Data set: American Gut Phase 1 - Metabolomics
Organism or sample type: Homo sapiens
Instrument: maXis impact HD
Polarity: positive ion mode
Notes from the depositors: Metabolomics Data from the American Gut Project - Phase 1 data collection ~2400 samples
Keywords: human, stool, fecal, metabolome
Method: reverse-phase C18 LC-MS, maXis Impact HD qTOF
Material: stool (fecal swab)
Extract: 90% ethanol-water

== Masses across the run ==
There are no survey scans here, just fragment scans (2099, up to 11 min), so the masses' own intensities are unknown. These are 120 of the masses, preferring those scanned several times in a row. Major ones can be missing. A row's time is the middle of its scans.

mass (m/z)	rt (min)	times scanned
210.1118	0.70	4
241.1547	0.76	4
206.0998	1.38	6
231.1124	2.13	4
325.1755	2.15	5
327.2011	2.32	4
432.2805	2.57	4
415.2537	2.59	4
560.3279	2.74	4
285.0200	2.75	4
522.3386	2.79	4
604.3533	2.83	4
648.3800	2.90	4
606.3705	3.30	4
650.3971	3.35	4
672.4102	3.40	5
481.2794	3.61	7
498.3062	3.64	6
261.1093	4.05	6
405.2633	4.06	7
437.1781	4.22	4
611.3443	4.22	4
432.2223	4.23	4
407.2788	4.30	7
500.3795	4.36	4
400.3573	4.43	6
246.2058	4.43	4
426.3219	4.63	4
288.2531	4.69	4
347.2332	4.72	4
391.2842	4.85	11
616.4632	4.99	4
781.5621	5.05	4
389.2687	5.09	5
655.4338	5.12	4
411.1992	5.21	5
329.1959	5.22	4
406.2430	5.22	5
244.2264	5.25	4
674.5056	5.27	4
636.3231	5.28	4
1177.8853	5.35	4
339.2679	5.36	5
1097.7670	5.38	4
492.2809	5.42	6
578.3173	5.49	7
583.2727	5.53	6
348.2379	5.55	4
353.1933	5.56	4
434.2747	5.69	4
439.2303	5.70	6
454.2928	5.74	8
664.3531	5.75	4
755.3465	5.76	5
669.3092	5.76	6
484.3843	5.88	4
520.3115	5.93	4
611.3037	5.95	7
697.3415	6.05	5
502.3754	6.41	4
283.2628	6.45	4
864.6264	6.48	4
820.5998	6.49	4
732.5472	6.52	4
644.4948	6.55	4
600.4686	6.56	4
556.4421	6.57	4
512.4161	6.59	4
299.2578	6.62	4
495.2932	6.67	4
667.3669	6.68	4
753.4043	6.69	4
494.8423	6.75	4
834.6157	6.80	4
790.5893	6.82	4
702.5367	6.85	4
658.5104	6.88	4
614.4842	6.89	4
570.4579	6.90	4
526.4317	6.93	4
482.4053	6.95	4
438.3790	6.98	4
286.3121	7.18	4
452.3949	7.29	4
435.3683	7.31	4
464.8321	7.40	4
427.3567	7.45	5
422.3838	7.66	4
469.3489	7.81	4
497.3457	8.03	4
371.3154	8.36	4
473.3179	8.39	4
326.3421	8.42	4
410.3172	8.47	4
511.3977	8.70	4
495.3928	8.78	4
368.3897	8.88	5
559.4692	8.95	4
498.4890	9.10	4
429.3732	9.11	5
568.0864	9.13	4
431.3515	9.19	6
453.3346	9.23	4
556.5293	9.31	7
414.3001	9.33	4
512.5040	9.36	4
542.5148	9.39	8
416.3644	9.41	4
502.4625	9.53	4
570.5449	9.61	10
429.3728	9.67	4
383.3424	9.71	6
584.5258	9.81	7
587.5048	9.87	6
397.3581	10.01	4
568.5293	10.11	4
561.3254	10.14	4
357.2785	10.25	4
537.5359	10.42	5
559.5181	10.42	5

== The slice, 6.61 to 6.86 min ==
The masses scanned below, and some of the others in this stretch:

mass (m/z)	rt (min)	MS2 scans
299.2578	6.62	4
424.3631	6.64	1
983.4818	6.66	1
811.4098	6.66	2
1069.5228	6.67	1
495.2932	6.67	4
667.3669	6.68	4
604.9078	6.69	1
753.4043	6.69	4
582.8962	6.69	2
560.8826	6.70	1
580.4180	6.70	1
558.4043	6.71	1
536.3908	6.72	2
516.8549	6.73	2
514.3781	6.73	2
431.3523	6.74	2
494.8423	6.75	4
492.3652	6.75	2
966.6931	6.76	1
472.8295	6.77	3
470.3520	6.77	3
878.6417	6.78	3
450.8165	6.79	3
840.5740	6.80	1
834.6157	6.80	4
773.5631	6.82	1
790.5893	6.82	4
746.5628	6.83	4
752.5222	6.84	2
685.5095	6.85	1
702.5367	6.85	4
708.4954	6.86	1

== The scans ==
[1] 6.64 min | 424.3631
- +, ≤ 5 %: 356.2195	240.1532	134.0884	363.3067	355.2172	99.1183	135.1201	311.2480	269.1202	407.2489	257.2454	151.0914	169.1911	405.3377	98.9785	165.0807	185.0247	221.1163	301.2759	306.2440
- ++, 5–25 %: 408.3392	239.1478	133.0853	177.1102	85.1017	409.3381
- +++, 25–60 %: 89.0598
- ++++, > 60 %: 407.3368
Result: [M+NH4]+ of C22H46O6; probably Laureth-5, CCCCCCCCCCCCOCCOCCOCCOCCOCCO or a near isomer. (p = 0.78). Class: Organooxygen compounds.
Fragment ions:
85.1017 C6H13+
239.1478 C10H23O6+ loss of C12H27N
407.3368 C22H47O6+ loss of NH3

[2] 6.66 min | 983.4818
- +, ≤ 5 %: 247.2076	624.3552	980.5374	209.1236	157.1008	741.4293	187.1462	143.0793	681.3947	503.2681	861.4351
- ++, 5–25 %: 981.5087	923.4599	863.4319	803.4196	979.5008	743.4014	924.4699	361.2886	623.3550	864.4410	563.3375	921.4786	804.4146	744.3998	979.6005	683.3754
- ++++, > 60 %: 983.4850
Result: Ion formula probably C47H76NaO20+. (p = 0.83).
Fragment ions:
157.1008 C12H13+
361.2886 C27H37+
563.3375 C26H52NaO11+
623.3550 C35H52NaO8+
681.3947 C38H58NaO9+
683.3754 C37H56NaO10+
803.4196 C41H64NaO14+ loss of C6H12O6
804.4146 C39H64O17+•
921.4786 C46H74NaO17+ loss of CH2O3
923.4599 C45H72NaO18+ loss of C2H4O2
983.4850 C47H76NaO20+ (precursor)

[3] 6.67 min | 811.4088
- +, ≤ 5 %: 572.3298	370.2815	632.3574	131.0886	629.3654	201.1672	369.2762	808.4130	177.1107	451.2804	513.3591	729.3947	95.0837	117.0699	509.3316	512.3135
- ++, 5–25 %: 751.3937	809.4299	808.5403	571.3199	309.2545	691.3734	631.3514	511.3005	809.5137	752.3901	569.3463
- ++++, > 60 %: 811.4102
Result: Ion formula probably C39H64NaO16+.

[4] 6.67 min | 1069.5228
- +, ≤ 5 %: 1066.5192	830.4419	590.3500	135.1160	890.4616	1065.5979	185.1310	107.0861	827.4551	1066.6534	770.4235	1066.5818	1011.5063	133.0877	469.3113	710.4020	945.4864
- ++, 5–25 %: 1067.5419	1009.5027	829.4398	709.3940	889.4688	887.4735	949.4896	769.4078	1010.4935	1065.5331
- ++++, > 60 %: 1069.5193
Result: Ion formula probably C51H82NaO22+. A better scan would help confirm this.

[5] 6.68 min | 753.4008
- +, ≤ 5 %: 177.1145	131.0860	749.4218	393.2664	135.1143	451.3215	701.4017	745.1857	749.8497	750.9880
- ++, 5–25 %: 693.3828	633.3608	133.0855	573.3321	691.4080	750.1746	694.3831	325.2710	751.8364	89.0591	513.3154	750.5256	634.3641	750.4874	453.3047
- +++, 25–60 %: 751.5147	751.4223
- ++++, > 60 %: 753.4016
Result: Low-mass fragments fit 133.0855 C6H13O3+, 89.0591 C4H9O2+. Possible markers: 133.0855 (polyethylene glycol unit), 89.0591 (polyethylene glycol unit). No formula scored well. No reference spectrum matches.

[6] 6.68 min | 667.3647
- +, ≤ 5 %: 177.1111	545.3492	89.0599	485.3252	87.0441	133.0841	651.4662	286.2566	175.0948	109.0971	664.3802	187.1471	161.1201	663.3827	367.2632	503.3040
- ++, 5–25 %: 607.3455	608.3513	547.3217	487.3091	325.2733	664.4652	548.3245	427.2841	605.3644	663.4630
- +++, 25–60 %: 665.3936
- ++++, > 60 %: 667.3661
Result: Low-mass fragments fit 89.0599 C4H9O2+, 87.0441 C4H7O2+. Possible markers: 89.0599 (polyethylene glycol unit). No formula scored well. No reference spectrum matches.

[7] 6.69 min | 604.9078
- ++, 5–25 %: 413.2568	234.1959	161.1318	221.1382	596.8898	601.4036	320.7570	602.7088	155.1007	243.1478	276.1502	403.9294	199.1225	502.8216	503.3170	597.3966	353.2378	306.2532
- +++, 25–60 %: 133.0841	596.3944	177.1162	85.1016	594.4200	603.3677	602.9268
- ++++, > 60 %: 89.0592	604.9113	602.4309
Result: Low-mass fragments fit 161.1318 C12H17+, 89.0592 C4H9O2+, 85.1016 C6H13+. Possible markers: 89.0592 (polyethylene glycol unit). No formula scored well. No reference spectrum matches.

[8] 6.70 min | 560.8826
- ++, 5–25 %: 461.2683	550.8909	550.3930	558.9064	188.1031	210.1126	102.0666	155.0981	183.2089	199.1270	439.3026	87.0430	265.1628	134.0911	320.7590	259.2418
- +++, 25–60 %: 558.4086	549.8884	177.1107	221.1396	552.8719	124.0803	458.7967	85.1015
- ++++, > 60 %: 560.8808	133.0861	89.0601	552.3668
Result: Low-mass fragments fit 133.0861 C6H13O3+, 89.0601 C4H9O2+, 85.1015 C6H13+. Possible markers: 133.0861 (polyethylene glycol unit), 89.0601 (polyethylene glycol unit). No formula scored well. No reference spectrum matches.

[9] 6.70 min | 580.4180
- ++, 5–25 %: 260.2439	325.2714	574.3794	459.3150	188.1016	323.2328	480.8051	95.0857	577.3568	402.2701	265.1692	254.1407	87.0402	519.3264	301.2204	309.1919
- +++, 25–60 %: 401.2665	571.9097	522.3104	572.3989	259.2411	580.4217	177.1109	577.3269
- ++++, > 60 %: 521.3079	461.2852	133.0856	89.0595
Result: Low-mass fragments fit 133.0856 C6H13O3+, 95.0857 C7H11+, 89.0595 C4H9O2+. Possible markers: 133.0856 (polyethylene glycol unit), 89.0595 (polyethylene glycol unit). No formula scored well. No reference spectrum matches.

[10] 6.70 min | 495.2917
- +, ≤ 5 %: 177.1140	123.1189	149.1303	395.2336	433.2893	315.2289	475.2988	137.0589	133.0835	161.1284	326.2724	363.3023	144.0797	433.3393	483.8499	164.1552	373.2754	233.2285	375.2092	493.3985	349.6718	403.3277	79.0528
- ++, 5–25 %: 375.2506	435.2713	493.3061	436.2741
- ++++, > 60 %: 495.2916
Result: Ion formula probably C25H44NaO8+.

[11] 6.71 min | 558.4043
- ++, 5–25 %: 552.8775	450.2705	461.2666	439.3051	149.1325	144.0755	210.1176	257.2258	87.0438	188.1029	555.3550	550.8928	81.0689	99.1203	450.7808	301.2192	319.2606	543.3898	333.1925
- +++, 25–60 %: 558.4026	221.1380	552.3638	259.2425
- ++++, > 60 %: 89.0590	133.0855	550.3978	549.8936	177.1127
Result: Low-mass fragments fit 149.1325 C11H17+, 133.0855 C6H13O3+, 89.0590 C4H9O2+, 87.0438 C4H7O2+. Possible markers: 133.0855 (polyethylene glycol unit), 89.0590 (polyethylene glycol unit). No formula scored well. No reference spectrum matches.

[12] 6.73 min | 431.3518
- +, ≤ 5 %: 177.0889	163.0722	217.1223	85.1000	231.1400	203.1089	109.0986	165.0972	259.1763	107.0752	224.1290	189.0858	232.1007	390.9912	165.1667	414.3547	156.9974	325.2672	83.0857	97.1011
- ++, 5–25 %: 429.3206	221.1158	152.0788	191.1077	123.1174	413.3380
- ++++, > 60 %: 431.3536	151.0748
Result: Ranked ion formulas (unconfirmed): C28H47O3+, score 0.54. Assuming C28H47O3+: fragments: 221.1158 C13H17O3+, 217.1223 C14H17O2+, 151.0748 C9H11O2+, 123.1174 C9H15+. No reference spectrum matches.

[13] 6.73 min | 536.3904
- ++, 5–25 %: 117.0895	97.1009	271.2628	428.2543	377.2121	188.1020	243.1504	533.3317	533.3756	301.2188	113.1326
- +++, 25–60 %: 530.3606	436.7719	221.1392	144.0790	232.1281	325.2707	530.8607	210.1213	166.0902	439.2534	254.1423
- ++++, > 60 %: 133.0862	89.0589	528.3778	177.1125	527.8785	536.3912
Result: Ion formula probably C29H55NNaO6+.

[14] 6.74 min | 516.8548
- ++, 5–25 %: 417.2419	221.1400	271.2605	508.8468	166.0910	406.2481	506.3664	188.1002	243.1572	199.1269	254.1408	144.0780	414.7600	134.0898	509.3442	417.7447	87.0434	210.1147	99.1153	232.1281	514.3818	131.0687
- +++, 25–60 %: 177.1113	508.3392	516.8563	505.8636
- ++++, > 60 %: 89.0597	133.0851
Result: Low-mass fragments fit 89.0597 C4H9O2+, 87.0434 C4H7O2+. Possible markers: 89.0597 (polyethylene glycol unit). No formula scored well. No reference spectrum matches.

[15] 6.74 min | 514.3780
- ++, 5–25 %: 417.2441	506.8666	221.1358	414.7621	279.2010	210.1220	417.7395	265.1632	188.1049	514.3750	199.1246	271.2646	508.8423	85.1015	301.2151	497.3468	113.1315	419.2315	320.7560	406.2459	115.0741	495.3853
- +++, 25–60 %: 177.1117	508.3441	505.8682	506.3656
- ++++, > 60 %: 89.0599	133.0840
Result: Low-mass fragments fit 113.1315 C8H17+, 89.0599 C4H9O2+, 85.1015 C6H13+. Possible markers: 89.0599 (polyethylene glycol unit). No formula scored well. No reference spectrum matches.

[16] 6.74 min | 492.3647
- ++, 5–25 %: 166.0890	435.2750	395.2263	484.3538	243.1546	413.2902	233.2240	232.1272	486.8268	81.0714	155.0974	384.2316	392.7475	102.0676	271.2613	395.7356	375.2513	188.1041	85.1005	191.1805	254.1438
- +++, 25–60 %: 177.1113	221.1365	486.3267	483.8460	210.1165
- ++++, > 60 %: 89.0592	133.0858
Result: Low-mass fragments fit 133.0858 C6H13O3+, 89.0592 C4H9O2+, 85.1005 C6H13+. Possible markers: 133.0858 (polyethylene glycol unit), 89.0592 (polyethylene glycol unit). No formula scored well. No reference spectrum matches.

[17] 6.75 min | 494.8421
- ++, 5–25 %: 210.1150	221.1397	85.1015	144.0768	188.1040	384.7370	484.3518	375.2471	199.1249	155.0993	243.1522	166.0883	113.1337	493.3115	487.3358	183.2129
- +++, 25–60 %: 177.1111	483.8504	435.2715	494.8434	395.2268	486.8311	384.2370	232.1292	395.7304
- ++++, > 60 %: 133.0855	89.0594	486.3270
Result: Low-mass fragments fit 133.0855 C6H13O3+, 89.0594 C4H9O2+, 85.1015 C6H13+. Possible markers: 133.0855 (polyethylene glycol unit), 89.0594 (polyethylene glycol unit). No formula scored well. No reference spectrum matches.

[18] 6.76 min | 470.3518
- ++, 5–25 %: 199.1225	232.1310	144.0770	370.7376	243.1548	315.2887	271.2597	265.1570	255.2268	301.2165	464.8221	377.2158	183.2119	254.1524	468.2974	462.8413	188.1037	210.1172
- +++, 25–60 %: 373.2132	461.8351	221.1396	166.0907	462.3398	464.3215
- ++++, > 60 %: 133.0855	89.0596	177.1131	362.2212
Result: Low-mass fragments fit 133.0855 C6H13O3+, 89.0596 C4H9O2+. Possible markers: 133.0855 (polyethylene glycol unit), 89.0596 (polyethylene glycol unit). No formula scored well. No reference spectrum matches.

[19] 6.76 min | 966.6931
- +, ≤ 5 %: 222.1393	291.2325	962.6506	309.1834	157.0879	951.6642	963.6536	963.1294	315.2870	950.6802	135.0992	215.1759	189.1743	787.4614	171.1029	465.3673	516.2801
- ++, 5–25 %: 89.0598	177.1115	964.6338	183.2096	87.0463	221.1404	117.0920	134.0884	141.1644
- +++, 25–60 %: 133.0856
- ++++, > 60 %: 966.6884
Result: Low-mass fragments fit 133.0856 C6H13O3+, 89.0598 C4H9O2+. Possible markers: 133.0856 (polyethylene glycol unit), 89.0598 (polyethylene glycol unit). No formula scored well. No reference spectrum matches.

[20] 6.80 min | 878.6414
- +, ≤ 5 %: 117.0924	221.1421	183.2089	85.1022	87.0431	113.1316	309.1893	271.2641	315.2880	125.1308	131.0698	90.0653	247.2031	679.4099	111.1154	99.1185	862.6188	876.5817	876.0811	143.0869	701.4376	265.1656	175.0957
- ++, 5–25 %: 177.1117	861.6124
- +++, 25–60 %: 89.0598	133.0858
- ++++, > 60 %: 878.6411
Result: Ion formula probably C43H92NO16+. (p = 0.71).
Fragment ions:
87.0431 C4H7O2+
89.0598 C4H9O2+
113.1316 C8H17+
131.0698 C6H11O3+
133.0858 C6H13O3+
175.0957 C8H15O4+
309.1893 C14H29O7+
315.2880 C19H39O3+
679.4099 C30H63O16+ loss of C13H29N
861.6124 C43H89O16+ loss of NH3
878.6411 C43H92NO16+ (precursor)
Ranked candidates for C43H88O16 [M+NH4]+:
CCCCCCCCCCCCCOCCOCCOCCOCCOCCOCCOCCOCCOCCOCCOCCOCCOCCOCCOCCO (0.36)
CC(C)CCCCCCCCCCOCCOCCOCCOCCOCCOCCOCCOCCOCCOCCOCCOCCOCCOCCOCCO (0.07)
other (0.57)

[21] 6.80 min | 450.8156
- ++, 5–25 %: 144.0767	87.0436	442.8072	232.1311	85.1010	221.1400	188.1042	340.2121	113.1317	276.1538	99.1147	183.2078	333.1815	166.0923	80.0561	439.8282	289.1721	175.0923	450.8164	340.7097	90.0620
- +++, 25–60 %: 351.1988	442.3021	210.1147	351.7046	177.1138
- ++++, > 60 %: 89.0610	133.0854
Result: Low-mass fragments fit 133.0854 C6H13O3+, 113.1317 C8H17+, 87.0436 C4H7O2+, 85.1010 C6H13+. Possible markers: 133.0854 (polyethylene glycol unit). No formula scored well. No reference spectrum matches.

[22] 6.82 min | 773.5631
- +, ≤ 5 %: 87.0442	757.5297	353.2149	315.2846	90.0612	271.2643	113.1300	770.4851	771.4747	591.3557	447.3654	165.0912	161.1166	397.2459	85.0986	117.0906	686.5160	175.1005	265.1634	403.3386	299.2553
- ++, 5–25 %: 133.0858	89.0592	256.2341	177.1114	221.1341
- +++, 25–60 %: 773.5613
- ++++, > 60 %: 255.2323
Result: Ion C39H81O14+, likely [M+H]+ of C39H80O14; structure open. (p = 0.74).
Fragment ions:
87.0442 C4H7O2+
89.0592 C4H9O2+
133.0858 C6H13O3+
255.2323 C16H31O2+
773.5613 C39H81O14+ (precursor)
Ranked candidates for C39H80O14 [M+H]+:
CCCCCCCCCCCCCOCCOCCOCCOCCOCCOCCOCCOCCOCCOCCOCCOCCOCCO (0.38)
other (0.62)

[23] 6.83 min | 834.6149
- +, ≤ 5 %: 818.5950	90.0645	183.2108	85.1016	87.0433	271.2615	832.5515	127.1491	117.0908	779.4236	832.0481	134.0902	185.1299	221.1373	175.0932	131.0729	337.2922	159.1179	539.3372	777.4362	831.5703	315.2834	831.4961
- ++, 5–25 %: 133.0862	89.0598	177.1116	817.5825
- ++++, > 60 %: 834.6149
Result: [M+NH4]+ of C41H84O15; a weak lead is CCCCCCCCCCCCCOCCOCCOCCOCCOCCOCCOCCOCCOCCOCCOCCOCCOCCOCCO or something close to it. (p = 0.50). Class: Organooxygen compounds.
Fragment ions:
85.1016 C6H13+
87.0433 C4H7O2+
89.0598 C4H9O2+
117.0908 C6H13O2+
133.0862 C6H13O3+
183.2108 C13H27+
221.1373 C10H21O5+
271.2615 C17H35O2+
834.6149 C41H88NO15+ (precursor)
Ranked candidates for C41H84O15 [M+NH4]+:
CCCCCCCCCCCCCOCCOCCOCCOCCOCCOCCOCCOCCOCCOCCOCCOCCOCCOCCO (0.37)
CC(C)CCCCCCCCCCOCCOCCOCCOCCOCCOCCOCCOCCOCCOCCOCCOCCOCCOCCO (0.05)
other (0.58)

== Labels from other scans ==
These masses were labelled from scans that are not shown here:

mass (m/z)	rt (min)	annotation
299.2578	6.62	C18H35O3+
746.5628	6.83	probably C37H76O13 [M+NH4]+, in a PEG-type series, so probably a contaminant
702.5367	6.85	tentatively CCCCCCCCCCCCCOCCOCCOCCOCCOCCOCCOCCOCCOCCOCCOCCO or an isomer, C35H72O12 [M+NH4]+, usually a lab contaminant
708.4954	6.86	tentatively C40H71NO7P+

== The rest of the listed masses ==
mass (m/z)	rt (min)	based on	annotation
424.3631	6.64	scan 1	likely Laureth-5 or an isomer, C22H46O6 [M+NH4]+, usually a lab contaminant
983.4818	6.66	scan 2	tentatively C47H76NaO20+
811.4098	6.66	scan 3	tentatively C39H64NaO16+
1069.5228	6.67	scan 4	tentatively C51H82NaO22+
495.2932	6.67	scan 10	tentatively C25H44NaO8+
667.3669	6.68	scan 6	unlabelled
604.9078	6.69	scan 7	unlabelled
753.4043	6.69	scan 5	unlabelled
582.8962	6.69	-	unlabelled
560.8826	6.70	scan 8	unlabelled
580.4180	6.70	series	probably an ethoxylated polymer, in a series with steps of C2H4O
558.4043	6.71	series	probably an ethoxylated polymer, in a series with steps of C2H4O
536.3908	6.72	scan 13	tentatively C29H55NNaO6+, in a PEG-type series, so probably a contaminant
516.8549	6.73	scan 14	unlabelled
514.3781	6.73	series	probably an ethoxylated polymer, in a series with steps of C2H4O
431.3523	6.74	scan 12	unlabelled
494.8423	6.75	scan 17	unlabelled
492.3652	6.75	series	probably an ethoxylated polymer, in a series with steps of C2H4O
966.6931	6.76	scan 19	unlabelled
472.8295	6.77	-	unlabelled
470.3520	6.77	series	probably an ethoxylated polymer, in a series with steps of C2H4O
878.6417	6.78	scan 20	tentatively C43H92NO16+, in a PEG-type series, so probably a contaminant
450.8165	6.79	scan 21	unlabelled
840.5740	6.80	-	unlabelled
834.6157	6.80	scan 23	tentatively CCCCCCCCCCCCCOCCOCCOCCOCCOCCOCCOCCOCCOCCOCCOCCOCCOCCOCCO or an isomer, C41H84O15 [M+NH4]+, usually a lab contaminant
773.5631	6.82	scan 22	probably C39H80O14 [M+H]+
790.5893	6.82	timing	probably [M+NH4]+ of the molecule that gives 773.5631 (C39H80O14)
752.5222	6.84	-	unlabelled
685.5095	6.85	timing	probably [M+H]+ of the molecule that gives 702.5367 (C35H72O12), usually a lab contaminant

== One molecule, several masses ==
- At 6.82 min, 2 masses probably come from one molecule, C39H80O14: 773.5631 [M+H]+ and 790.5893 [M+NH4]+.
- At 6.85 min, 2 masses probably come from one molecule, tentatively CCCCCCCCCCCCCOCCOCCOCCOCCOCCOCCOCCOCCOCCOCCOCCO or an isomer (C35H72O12), usually a lab contaminant: 702.5367 [M+NH4]+ and 685.5095 [M+H]+.